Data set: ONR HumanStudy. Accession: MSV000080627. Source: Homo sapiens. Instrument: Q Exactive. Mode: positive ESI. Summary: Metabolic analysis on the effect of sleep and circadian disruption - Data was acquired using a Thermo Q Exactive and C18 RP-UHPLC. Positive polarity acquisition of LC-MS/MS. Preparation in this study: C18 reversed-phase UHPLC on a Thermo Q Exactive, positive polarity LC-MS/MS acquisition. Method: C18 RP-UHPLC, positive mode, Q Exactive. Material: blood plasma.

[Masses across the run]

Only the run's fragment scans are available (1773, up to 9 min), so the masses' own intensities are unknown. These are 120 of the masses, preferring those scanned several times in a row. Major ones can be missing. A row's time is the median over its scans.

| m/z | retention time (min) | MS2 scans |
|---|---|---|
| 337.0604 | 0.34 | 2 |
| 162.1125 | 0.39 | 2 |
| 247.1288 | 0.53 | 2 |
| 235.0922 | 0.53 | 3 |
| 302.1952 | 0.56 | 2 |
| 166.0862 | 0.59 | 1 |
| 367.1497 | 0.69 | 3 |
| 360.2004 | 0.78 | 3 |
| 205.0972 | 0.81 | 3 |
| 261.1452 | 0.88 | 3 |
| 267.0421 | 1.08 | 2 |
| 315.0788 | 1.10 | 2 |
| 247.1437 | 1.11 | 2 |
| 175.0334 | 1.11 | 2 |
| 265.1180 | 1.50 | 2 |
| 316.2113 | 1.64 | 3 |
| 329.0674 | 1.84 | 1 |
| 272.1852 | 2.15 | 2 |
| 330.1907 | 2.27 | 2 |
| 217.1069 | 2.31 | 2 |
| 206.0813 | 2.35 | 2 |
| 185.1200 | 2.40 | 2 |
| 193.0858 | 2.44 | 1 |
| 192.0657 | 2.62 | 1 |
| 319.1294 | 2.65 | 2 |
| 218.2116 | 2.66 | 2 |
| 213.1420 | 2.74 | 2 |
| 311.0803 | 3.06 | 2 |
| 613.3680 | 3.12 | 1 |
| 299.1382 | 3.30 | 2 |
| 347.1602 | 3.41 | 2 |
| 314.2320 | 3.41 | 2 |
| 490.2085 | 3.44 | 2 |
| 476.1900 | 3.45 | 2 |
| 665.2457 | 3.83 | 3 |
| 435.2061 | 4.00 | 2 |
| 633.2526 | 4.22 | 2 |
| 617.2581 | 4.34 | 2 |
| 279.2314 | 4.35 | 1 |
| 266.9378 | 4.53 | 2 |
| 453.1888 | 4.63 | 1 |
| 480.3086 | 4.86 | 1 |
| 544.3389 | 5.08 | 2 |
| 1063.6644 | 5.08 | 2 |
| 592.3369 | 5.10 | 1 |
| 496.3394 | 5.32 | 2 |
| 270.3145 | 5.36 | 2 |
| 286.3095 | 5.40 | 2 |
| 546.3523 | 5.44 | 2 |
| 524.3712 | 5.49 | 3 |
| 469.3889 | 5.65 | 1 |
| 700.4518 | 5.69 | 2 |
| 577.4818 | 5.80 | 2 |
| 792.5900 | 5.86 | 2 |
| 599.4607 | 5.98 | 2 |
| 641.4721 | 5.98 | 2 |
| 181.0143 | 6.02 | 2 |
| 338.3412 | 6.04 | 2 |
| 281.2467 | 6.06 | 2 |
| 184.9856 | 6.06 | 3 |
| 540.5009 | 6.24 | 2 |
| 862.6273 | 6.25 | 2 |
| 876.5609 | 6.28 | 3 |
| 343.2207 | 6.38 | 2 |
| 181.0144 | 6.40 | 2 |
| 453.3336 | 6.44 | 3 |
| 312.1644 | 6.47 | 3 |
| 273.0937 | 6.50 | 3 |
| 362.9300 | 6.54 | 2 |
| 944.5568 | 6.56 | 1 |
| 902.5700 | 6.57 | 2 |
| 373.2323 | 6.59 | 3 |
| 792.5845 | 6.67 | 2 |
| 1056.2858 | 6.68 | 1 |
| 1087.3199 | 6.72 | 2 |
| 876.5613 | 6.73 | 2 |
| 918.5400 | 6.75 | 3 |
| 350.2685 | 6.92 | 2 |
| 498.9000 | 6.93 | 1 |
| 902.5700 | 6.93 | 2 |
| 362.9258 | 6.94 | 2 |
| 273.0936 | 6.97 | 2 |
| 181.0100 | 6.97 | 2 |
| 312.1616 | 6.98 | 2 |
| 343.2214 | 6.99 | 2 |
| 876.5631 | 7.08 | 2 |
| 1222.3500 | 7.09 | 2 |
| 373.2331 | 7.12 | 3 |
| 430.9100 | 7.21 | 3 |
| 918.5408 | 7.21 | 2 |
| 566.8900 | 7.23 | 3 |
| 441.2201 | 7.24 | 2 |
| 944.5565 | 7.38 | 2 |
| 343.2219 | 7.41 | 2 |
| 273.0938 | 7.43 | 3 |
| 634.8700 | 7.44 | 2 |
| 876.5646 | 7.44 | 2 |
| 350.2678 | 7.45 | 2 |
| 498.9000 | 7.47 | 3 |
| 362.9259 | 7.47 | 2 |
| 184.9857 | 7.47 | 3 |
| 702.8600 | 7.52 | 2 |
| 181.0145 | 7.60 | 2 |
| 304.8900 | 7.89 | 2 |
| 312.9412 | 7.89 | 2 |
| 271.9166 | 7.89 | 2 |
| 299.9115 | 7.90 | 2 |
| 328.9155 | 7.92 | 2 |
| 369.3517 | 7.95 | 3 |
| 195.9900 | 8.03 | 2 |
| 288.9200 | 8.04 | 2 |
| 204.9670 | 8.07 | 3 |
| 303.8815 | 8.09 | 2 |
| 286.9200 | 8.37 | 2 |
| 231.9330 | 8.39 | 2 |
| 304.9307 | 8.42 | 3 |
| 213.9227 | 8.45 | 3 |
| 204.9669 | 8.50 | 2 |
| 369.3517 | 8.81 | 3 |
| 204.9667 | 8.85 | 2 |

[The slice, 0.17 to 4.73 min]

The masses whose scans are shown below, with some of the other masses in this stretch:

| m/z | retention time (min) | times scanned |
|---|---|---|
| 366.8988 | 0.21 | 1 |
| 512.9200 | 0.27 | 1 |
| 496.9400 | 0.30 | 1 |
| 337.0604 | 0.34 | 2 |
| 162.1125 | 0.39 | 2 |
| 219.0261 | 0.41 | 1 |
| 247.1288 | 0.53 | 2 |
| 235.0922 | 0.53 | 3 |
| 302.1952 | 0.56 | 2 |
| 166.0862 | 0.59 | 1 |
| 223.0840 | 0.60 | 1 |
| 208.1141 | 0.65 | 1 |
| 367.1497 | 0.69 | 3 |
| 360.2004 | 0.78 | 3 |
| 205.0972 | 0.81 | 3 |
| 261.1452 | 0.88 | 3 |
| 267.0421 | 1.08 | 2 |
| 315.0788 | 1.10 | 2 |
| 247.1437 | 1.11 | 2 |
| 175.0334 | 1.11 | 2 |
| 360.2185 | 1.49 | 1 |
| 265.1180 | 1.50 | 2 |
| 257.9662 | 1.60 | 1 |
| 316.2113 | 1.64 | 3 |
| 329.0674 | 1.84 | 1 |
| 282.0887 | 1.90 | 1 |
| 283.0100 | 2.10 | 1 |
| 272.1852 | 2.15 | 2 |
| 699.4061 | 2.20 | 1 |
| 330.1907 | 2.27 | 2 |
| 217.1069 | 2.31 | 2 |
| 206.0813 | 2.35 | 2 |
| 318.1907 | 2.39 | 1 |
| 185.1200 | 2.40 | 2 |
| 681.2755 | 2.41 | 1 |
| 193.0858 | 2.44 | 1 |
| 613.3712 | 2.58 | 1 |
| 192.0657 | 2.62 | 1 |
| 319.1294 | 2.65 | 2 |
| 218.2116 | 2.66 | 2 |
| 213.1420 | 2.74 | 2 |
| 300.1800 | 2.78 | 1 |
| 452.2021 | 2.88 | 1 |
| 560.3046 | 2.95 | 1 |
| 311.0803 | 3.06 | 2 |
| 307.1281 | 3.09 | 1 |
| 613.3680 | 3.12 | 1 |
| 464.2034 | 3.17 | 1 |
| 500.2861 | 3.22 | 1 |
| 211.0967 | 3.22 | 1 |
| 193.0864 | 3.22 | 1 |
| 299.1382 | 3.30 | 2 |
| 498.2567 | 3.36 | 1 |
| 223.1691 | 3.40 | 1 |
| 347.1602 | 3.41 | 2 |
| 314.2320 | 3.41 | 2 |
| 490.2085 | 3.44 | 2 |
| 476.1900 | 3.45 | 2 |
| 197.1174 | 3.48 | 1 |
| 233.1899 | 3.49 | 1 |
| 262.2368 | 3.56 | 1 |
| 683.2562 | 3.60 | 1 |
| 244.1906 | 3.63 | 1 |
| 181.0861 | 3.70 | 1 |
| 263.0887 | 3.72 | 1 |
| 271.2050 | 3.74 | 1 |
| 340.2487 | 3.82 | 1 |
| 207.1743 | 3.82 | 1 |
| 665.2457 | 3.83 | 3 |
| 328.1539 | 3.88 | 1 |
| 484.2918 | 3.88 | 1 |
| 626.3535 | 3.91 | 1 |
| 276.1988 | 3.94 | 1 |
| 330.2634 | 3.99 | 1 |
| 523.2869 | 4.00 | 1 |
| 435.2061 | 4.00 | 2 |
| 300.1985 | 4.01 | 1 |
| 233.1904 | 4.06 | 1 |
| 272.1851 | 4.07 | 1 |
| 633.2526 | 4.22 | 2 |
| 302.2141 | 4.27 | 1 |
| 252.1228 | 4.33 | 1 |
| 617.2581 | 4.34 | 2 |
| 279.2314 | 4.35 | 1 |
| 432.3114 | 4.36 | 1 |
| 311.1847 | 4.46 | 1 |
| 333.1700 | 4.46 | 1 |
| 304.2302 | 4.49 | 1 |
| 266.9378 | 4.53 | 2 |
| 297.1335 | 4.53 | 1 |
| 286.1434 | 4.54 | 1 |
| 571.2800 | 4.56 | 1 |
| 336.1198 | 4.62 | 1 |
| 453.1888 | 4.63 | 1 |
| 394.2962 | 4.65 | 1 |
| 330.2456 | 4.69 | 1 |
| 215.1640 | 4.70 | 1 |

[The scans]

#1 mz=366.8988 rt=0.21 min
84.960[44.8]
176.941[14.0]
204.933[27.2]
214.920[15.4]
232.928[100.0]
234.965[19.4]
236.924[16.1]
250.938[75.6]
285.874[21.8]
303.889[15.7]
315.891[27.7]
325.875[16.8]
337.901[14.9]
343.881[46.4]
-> Likely inorganic or metal-containing ion. (p = 0.80)

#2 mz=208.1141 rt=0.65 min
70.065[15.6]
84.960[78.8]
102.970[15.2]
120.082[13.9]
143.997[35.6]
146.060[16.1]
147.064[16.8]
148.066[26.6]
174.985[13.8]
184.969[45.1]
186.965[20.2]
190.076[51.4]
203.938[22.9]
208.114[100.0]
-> Low-mass fragments fit 70.065 C4H8N+. No confident formula. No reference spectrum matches.

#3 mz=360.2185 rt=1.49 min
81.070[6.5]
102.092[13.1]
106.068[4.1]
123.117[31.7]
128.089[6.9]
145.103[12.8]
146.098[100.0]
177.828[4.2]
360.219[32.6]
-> Low-mass fragments fit 123.117 C9H15+, 102.092 C5H12NO+, 81.070 C6H9+. No confident formula. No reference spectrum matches.

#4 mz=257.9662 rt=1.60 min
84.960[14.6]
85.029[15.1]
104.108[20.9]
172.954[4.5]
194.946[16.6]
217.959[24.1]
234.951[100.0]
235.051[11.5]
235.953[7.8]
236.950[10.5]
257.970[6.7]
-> Likely inorganic or metal-containing ion. (p = 0.80)

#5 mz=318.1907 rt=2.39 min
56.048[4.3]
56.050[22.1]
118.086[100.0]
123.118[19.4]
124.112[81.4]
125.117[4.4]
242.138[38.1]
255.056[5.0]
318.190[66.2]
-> Ion formula probably C15H28NO6+. (p = 0.51).
Fragment ions:
  56.050: C3H6N+
  118.086: C5H12NO2+
  124.112: C8H14N+
  242.138: C12H20NO4+ (C3H8O2 lost)
  318.190: C15H28NO6+ precursor

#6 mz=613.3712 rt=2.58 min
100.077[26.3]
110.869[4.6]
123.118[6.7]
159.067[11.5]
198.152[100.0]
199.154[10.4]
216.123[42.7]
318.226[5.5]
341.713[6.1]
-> Low-mass fragments fit 123.118 C9H15+, 100.077 C5H10NO+. No confident formula. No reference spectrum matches.

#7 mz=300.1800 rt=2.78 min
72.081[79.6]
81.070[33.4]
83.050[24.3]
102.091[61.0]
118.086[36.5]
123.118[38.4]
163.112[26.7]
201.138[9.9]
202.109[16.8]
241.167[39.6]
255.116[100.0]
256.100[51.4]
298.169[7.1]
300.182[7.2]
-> Ion formula C15H26NO5+; adduct and structure open. (p = 0.98).
Fragment ions:
  72.081: C4H10N+
  81.070: C6H9+
  83.050: C5H7O+
  102.091: C5H12NO+
  118.086: C5H12NO2+
  163.112: C11H15O+
  300.182: C15H26NO5+ precursor

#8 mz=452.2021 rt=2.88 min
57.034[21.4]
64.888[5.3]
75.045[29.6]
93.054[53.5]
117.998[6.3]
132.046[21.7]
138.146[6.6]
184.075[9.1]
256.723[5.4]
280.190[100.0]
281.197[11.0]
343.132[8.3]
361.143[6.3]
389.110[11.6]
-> Likely formula C21H26N2O8 ([M+NH4]+, ion C21H30N3O8+). This scan alone may not settle the call. (p = 0.88).
Chance of each structure for C21H26N2O8 [M+NH4]+:
  O=C(Nc1ccc(Cc2ccc(NC(=O)OCC(O)CO)cc2)cc1)OCC(O)CO (in silico) (0.17)
  O=C(Nc1ccc(Cc2ccc(NC(=O)OC(CO)CO)cc2)cc1)OC(CO)CO (0.05)
  not listed (0.78)
Fragment ions:
  57.034: C3H5O+
  75.045: C3H7O2+
  93.054: C3H9O3+
  184.075: C12H10NO+
  280.190: C16H26NO3+
  281.197: C16H27NO3+•

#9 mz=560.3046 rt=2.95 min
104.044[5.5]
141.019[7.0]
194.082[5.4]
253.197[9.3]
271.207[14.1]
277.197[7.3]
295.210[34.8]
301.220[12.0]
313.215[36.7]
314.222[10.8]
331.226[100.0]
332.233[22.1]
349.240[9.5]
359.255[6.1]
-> Likely formula C27H42O11 ([M+NH4]+, ion C27H46NO11+). (p = 0.93). Class: Steroids and steroid derivatives.
Chance of each structure for C27H42O11 [M+NH4]+:
  Cortolone-3-glucuronide, CC12CC(OC3OC(C(=O)O)C(O)C(O)C3O)CCC1CCC1C2C(=O)CC2(C)C1CCC2(O)C(O)CO (0.44)
  CC12CCC(OC3OC(C(=O)O)C(O)C(O)C3O)CC1CCC1C2C(=O)CC2(C)C1CCC2(O)C(O)CO (0.18)
  not listed (0.38)
Fragment ions:
  141.019: C6H5O4+
  194.082: C10H12NO3+
  253.197: C19H25+
  271.207: C19H27O+
  295.210: C14H31O6+
  314.222: C21H30O2+•
  331.226: C21H31O3+
  332.233: C21H32O3+•

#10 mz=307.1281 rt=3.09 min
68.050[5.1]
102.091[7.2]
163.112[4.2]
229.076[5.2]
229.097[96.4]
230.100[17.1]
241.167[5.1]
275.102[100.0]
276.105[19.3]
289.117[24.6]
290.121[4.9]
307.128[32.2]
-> Likely formula C15H18N2O5 ([M+H]+, ion C15H19N2O5+). (p = 0.91).
Fragment ions:
  68.050: C4H6N+
  102.091: C5H12NO+
  163.112: C11H15O+
  229.097: C13H13N2O2+ (C2H6O3 lost)
  275.102: C14H15N2O4+ (CH4O lost)
  289.117: C15H17N2O4+ (H2O lost)
  307.128: C15H19N2O5+ precursor

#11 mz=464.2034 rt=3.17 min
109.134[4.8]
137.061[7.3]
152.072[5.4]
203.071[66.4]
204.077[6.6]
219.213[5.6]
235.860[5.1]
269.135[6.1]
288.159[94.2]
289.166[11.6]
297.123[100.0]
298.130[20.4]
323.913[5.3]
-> Low-mass fragments fit 152.072 C8H10NO2+, 137.061 C8H9O2+. Ranked ion formulas (unconfirmed): C25H31NNaO6+ 0.20; C22H30N3O8+ 0.13. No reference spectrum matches.

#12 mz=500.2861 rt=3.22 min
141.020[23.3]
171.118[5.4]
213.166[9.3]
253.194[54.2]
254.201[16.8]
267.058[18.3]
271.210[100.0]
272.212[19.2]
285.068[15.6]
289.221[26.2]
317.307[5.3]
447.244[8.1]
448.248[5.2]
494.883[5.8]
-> Ion formula C25H42NO9+; adduct and structure open.

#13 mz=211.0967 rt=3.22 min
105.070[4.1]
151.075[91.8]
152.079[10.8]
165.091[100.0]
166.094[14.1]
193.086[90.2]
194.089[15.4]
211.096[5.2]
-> [M+H]+ of C11H14O4; a weak lead is 3-(3,5-dimethoxyphenyl)propanoic acid, COc1cc(CCC(=O)O)cc(OC)c1 or something close to it. (p = 0.51).
Chance of each structure for C11H14O4 [M+H]+:
  3-(3,5-dimethoxyphenyl)propanoic acid, COc1cc(CCC(=O)O)cc(OC)c1 (0.38)
  not listed (0.62)
Fragment ions:
  105.070: C8H9+
  151.075: C9H11O2+ (C2H4O2 lost)
  165.091: C10H13O2+ (CH2O2 lost)
  193.086: C11H13O3+ (H2O lost)
  211.096: C11H15O4+ precursor

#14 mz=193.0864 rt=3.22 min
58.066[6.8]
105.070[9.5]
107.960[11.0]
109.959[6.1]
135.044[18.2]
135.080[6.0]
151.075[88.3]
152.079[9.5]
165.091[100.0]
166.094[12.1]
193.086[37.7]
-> Comes out with scan 13, and together they fit one molecule, C11H14O4, as [M+H]+ there and [M+H-H2O]+ here. The ion is then C11H13O3+.
Fragment ions:
  105.070: C8H9+ (C3H4O3 lost)
  135.044: C8H7O2+ (C3H6O lost)
  135.080: C9H11O+ (C2H2O2 lost)
  151.075: C9H11O2+ (C2H2O lost)
  165.091: C10H13O2+ (CO lost)
  193.086: C11H13O3+ precursor

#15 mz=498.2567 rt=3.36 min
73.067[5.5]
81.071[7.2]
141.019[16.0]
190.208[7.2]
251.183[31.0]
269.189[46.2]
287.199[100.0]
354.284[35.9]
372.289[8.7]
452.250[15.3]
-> Mass differences fit CH2O2 to 452.250. Low-mass fragments fit 81.071 C6H9+. No confident formula. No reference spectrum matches.

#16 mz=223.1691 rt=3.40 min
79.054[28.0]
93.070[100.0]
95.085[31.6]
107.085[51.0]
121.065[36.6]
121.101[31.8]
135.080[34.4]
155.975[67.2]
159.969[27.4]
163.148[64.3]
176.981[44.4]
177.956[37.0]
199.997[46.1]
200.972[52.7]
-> Ion formula C14H23O2+; adduct and structure open. (p = 0.97).
Fragment ions:
  79.054: C6H7+
  93.070: C7H9+
  95.085: C7H11+
  107.085: C8H11+
  121.065: C8H9O+
  121.101: C9H13+
  135.080: C9H11O+ (C5H12O lost)
  163.148: C12H19+ (C2H4O2 lost)

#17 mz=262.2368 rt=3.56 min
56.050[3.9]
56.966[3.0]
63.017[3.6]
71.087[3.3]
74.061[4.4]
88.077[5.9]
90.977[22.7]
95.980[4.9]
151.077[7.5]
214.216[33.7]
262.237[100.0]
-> Ion formula C14H32NO3+; adduct and structure open. (p = 0.94). Class: Organonitrogen compounds.
Chance of each structure for C14H32NO3 [M]+:
  CCCCCCCCCC[N+](O)(CCO)CCO (in silico) (0.15)
  not listed (0.85)
Fragment ions:
  56.050: C3H6N+
  71.087: C5H11+
  74.061: C3H8NO+
  88.077: C4H10NO+
  214.216: C13H28NO+ (CH4O2 lost)
  262.237: C14H32NO3+ precursor

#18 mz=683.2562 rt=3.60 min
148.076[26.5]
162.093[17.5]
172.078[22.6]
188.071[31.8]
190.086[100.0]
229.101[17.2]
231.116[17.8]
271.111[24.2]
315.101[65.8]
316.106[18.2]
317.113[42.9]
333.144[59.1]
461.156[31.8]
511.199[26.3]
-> No confident formula. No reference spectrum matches.

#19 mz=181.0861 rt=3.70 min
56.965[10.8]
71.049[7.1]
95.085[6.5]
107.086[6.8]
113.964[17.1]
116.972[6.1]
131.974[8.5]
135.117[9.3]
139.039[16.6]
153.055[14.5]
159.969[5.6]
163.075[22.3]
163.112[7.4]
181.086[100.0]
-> Ion formula C10H13O3+; adduct and structure open. (p = 1.00).
Chance of each structure for C10H12O3 [M+H]+:
  1-(2,4-Dihydroxyphenyl)-1-butanone, CCCC(=O)c1ccc(O)cc1O (0.17)
  4-hydroxy-6-pent-4-enylpyran-2-one, C=CCCCc1cc(O)cc(=O)o1 (0.04)
  not listed (0.79)
Fragment ions:
  71.049: C4H7O+
  95.085: C7H11+ (C3H2O3 lost)
  107.086: C8H11+ (C2H2O3 lost)
  139.039: C7H7O3+ (C3H6 lost)
  153.055: C8H9O3+ (C2H4 lost)
  163.075: C10H11O2+ (H2O lost)
  181.086: C10H13O3+ precursor

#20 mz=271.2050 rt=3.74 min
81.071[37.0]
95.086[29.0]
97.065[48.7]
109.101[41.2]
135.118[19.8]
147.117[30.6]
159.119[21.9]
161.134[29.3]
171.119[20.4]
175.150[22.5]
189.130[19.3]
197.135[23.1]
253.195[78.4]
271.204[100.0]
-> Ion formula C19H27O+; adduct and structure open. (p = 1.00).
Fragment ions:
  81.071: C6H9+
  95.086: C7H11+
  97.065: C6H9O+
  109.101: C8H13+
  147.117: C11H15+
  253.195: C19H25+ (H2O lost)
  271.204: C19H27O+ precursor

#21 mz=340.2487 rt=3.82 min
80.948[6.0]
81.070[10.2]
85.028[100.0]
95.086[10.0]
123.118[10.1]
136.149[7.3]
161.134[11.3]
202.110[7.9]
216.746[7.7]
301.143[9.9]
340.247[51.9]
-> Ion formula C19H34NO4+; adduct and structure open. (p = 1.00). Class: Fatty Acyls.
Fragment ions:
  81.070: C6H9+
  85.028: C4H5O2+
  95.086: C7H11+
  123.118: C9H15+
  161.134: C12H17+
  340.247: C19H34NO4+ precursor

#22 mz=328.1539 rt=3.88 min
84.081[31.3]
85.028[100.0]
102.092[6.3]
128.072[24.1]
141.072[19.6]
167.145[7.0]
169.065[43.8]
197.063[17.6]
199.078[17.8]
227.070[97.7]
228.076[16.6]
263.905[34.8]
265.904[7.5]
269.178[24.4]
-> Low-mass fragments fit 102.092 C5H12NO+, 85.028 C4H5O2+, 84.081 C5H10N+. No confident formula. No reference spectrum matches.

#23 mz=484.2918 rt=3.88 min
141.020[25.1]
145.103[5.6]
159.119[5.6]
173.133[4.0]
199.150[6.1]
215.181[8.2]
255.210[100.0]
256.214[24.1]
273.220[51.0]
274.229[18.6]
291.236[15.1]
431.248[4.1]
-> Ion formula C25H42NO8+; adduct and structure open. (p = 1.00). Class: Steroids and steroid derivatives.
Fragment ions:
  173.133: C13H17+
  215.181: C16H23+
  255.210: C19H27+
  273.220: C19H29O+
  274.229: C19H30O+•

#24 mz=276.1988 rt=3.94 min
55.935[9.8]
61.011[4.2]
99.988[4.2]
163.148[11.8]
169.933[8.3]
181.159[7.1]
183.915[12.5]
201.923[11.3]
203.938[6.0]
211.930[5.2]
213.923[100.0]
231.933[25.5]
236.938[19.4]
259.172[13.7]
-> Mass differences fit NH3 to 259.172. No confident formula. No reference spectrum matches.

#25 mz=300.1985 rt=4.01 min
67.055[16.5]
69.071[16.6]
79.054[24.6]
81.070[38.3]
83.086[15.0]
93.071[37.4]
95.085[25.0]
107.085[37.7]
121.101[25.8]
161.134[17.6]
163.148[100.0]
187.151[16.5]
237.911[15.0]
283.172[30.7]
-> Ion formula C16H30NO2S+; adduct and structure open. (p = 0.93).
Fragment ions:
  67.055: C5H7+
  69.071: C5H9+
  79.054: C6H7+
  81.070: C6H9+
  83.086: C6H11+
  93.071: C7H9+
  95.085: C7H11+
  107.085: C8H11+
  121.101: C9H13+
  163.148: C12H19+
  187.151: C11H23S+
  283.172: C16H27O2S+ (NH3 lost)

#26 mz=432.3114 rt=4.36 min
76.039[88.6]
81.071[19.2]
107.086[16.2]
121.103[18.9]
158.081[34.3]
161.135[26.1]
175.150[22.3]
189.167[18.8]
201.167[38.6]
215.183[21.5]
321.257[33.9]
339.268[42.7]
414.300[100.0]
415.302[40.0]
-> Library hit: Glycoursodeoxycholic acid; C26H43NO5; [M+H-H2O]+; CC(CCC(=O)NCC(=O)O)C1CCC2C3C(O)CC4CC(O)CCC4(C)C3CCC12C.
Fragment ions:
  76.039: C2H6NO2+
  81.071: C6H9+
  107.086: C8H11+
  158.081: C7H12NO3+ from *C(C)CCC(=O)NCC(=O)O
  339.268: C24H35O+ (C2H7NO3 lost)
  414.300: C26H40NO3+ (H2O lost)

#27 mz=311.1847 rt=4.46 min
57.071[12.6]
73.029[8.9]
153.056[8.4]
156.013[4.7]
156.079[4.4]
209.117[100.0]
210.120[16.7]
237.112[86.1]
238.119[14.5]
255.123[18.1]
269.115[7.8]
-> Likely formula C17H26O5 ([M+H]+, ion C17H27O5+). (p = 0.80).
Fragment ions:
  57.071: C4H9+
  73.029: C3H5O2+
  209.117: C12H17O3+
  237.112: C13H17O4+ (C4H10O lost)
  238.119: C13H18O4+•
  255.123: C13H19O5+ (C4H8 lost)

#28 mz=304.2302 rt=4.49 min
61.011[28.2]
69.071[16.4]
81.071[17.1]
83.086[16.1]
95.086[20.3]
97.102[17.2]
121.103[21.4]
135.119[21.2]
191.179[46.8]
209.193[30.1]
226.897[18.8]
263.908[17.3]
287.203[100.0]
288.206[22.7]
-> Ion formula C16H34NO2S+; adduct and structure open. (p = 0.92).
Fragment ions:
  61.011: C2H5S+
  69.071: C5H9+
  81.071: C6H9+
  83.086: C6H11+
  95.086: C7H11+
  97.102: C7H13+
  191.179: C14H23+
  287.203: C16H31O2S+ (NH3 lost)

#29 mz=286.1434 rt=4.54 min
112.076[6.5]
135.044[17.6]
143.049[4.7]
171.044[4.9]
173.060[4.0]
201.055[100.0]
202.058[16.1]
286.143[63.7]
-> Level 2: Piperine | C17H19NO3 | [M+H]+ | C1CCN(C(=O)C=CC=Cc2ccc3c(c2)OCO3)CC1.
Fragment ions:
  112.076: C6H10NO+ from *C(=O)N1CCCCC1
  135.044: C8H7O2+
  143.049: C10H7O+
  171.044: C11H7O2+
  173.060: C11H9O2+ from *C=CC=Cc1ccc2c(c1)OCO2
  201.055: C12H9O3+ from *C(=O)C=CC=Cc1ccc2c(c1)OCO2
  286.143: C17H20NO3+ precursor

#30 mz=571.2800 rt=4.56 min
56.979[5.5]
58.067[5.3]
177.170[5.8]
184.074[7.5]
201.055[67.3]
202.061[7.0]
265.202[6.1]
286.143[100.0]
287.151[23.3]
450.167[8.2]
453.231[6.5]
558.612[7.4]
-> Comes out with scan 29, and together they fit one molecule, C17H19NO3, as [M+H]+ there and [2M+H]+ here. That would make the ion C34H39N2O6+.
Fragment ions:
  201.055: C12H9O3+
  286.143: C17H20NO3+
  287.151: C17H21NO3+•
  453.231: C33H29N2+

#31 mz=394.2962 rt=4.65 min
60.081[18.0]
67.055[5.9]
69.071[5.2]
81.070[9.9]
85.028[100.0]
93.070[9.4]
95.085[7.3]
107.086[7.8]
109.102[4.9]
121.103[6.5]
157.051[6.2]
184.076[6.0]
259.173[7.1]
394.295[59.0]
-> Ion formula C23H40NO4+; adduct and structure open. (p = 1.00).
Fragment ions:
  60.081: C3H10N+
  67.055: C5H7+
  69.071: C5H9+
  81.070: C6H9+
  85.028: C4H5O2+
  93.070: C7H9+
  95.085: C7H11+
  107.086: C8H11+
  109.102: C8H13+
  184.076: C12H10NO+
  394.295: C23H40NO4+ precursor

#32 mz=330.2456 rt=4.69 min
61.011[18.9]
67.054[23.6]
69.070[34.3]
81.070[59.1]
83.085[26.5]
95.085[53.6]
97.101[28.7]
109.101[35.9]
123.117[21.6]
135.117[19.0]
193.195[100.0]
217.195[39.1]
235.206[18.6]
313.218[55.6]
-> C18H36NO2S+ fits the precursor's mass; [M+H]+ of C18H35NO2S. Structure not assigned.
Fragment ions:
  61.011: C2H5S+
  67.054: C5H7+
  69.070: C5H9+
  81.070: C6H9+
  83.085: C6H11+
  95.085: C7H11+
  97.101: C7H13+
  109.101: C8H13+
  123.117: C9H15+
  135.117: C10H15+
  193.195: C14H25+
  217.195: C16H25+
  235.206: C16H27O+
  313.218: C18H33O2S+ (NH3 lost)

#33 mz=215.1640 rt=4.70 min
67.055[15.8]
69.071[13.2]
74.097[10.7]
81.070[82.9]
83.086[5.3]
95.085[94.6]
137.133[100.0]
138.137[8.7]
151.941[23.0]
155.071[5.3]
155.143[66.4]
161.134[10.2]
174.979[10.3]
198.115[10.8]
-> Likely formula C12H22O3 ([M+H]+, ion C12H23O3+). (p = 0.94).
Chance of each structure for C12H22O3 [M+H]+:
  CCCCCCC1CC(OC(C)=O)CO1 (0.40)
  9-oxodecyl acetate, CC(=O)CCCCCCCCOC(C)=O (0.04)
  not listed (0.56)
Fragment ions:
  67.055: C5H7+
  69.071: C5H9+
  81.070: C6H9+
  83.086: C6H11+
  95.085: C7H11+
  137.133: C10H17+ (C2H6O3 lost)
  155.143: C10H19O+ (C2H4O2 lost)

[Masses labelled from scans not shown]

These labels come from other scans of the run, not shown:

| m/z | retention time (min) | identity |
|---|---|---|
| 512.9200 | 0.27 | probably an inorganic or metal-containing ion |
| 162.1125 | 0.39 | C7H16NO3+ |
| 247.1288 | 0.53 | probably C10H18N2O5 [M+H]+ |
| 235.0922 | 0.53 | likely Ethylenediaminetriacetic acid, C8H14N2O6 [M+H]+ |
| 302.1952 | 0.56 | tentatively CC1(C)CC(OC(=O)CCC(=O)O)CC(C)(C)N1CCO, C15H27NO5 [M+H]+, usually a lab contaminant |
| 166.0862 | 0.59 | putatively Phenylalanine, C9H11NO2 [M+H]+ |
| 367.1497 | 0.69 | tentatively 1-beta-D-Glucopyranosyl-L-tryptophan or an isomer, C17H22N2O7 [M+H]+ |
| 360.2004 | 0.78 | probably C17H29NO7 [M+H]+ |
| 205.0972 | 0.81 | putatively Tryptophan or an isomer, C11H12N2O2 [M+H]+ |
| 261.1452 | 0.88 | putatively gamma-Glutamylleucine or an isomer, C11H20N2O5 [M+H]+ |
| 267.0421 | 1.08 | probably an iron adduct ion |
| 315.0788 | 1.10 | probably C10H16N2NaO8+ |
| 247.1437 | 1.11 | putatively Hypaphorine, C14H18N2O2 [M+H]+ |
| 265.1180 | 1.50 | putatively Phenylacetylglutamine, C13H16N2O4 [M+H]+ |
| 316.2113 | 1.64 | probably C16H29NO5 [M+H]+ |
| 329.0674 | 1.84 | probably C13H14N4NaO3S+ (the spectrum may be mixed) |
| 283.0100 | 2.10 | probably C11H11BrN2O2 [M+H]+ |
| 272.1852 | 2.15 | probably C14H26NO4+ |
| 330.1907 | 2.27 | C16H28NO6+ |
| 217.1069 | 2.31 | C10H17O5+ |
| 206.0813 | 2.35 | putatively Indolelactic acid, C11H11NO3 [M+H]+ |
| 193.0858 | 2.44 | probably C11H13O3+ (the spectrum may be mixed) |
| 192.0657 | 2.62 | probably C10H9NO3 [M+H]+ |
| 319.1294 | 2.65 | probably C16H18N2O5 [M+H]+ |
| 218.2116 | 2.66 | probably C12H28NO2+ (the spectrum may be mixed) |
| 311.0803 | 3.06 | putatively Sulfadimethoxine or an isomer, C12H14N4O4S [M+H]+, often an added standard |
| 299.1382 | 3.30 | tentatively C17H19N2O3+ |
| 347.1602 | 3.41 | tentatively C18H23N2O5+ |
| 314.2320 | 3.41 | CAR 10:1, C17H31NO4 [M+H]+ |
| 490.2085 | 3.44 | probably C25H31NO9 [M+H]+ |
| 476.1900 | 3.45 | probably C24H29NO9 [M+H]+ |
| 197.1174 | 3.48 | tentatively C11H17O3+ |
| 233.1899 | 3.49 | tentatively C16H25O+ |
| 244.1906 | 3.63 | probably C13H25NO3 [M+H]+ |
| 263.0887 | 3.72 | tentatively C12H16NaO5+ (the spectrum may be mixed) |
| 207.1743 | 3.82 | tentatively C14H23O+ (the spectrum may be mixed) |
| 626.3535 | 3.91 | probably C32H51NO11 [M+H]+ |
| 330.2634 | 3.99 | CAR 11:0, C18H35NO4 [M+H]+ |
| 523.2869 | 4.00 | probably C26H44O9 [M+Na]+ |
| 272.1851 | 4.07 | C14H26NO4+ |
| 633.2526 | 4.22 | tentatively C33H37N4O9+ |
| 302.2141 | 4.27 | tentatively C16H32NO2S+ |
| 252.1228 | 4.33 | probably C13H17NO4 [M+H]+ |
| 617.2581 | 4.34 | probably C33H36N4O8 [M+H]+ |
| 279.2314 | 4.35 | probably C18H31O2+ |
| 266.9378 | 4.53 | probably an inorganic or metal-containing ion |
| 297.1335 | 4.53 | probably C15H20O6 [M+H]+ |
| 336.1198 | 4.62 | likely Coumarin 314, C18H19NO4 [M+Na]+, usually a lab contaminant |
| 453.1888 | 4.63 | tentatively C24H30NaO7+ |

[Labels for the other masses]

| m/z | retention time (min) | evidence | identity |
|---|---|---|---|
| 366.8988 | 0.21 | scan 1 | probably an inorganic or metal-containing ion |
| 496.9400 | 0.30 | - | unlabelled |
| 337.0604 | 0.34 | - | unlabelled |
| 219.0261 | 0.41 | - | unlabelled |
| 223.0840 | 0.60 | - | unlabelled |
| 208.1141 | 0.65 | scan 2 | unlabelled |
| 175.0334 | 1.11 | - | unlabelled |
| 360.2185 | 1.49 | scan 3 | unlabelled |
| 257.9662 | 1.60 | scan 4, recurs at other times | probably an inorganic or metal-containing ion (perhaps background, or a peak's tail) |
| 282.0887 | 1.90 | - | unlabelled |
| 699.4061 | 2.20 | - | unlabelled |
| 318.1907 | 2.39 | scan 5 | tentatively C15H28NO6+ |
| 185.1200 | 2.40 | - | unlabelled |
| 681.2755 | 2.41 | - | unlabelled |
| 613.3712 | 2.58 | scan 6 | unlabelled |
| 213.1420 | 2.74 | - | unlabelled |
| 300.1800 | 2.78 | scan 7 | C15H26NO5+ |
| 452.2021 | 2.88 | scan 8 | probably C21H26N2O8 [M+NH4]+ |
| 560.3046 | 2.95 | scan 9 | probably C27H42O11 [M+NH4]+ |
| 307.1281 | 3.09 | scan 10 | probably C15H18N2O5 [M+H]+ |
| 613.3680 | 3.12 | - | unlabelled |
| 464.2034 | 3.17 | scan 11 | unlabelled |
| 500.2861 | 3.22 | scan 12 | probably C25H42NO9+ |
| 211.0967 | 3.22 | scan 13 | tentatively 3-(3,5-dimethoxyphenyl)propanoic acid or an isomer, C11H14O4 [M+H]+ |
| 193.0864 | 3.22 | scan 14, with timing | probably [M+H-H2O]+ of the molecule that gives 211.0967 (tentatively 3-(3,5-dimethoxyphenyl)propanoic acid or an isomer) |
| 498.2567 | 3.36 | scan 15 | unlabelled |
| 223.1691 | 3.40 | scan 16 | C14H23O2+ |
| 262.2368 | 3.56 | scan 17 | C14H32NO3+ |
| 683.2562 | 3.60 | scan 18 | unlabelled |
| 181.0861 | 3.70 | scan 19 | C10H13O3+ |
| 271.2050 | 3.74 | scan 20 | C19H27O+ |
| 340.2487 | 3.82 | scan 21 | C19H34NO4+ |
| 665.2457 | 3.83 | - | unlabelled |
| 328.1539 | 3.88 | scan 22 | unlabelled |
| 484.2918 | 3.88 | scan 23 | C25H42NO8+ |
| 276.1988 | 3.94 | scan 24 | unlabelled |
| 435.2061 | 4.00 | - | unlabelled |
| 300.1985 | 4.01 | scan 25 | C16H30NO2S+ |
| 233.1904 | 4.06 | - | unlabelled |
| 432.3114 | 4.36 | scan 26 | putatively Glycoursodeoxycholic acid, C26H43NO5 [M+H-H2O]+ |
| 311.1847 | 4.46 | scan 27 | probably C17H26O5 [M+H]+ |
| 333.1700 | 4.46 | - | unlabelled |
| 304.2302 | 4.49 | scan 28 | C16H34NO2S+ |
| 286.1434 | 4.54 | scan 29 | putatively Piperine, C17H19NO3 [M+H]+ |
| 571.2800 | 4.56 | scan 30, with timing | probably [2M+H]+ of the molecule that gives 286.1434 (putatively Piperine) |
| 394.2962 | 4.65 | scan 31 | C23H40NO4+ |
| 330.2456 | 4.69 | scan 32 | probably C18H35NO2S [M+H]+ |
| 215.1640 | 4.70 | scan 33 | probably C12H22O3 [M+H]+ |

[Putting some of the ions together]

- At 3.22 min, 2 masses probably come from one molecule, tentatively 3-(3,5-dimethoxyphenyl)propanoic acid or an isomer (C11H14O4): 211.0967 [M+H]+ and 193.0864 [M+H-H2O]+.
- At 4.54 min, 2 masses probably come from one molecule, putatively Piperine (C17H19NO3): 286.1434 [M+H]+ and 571.2800 [2M+H]+.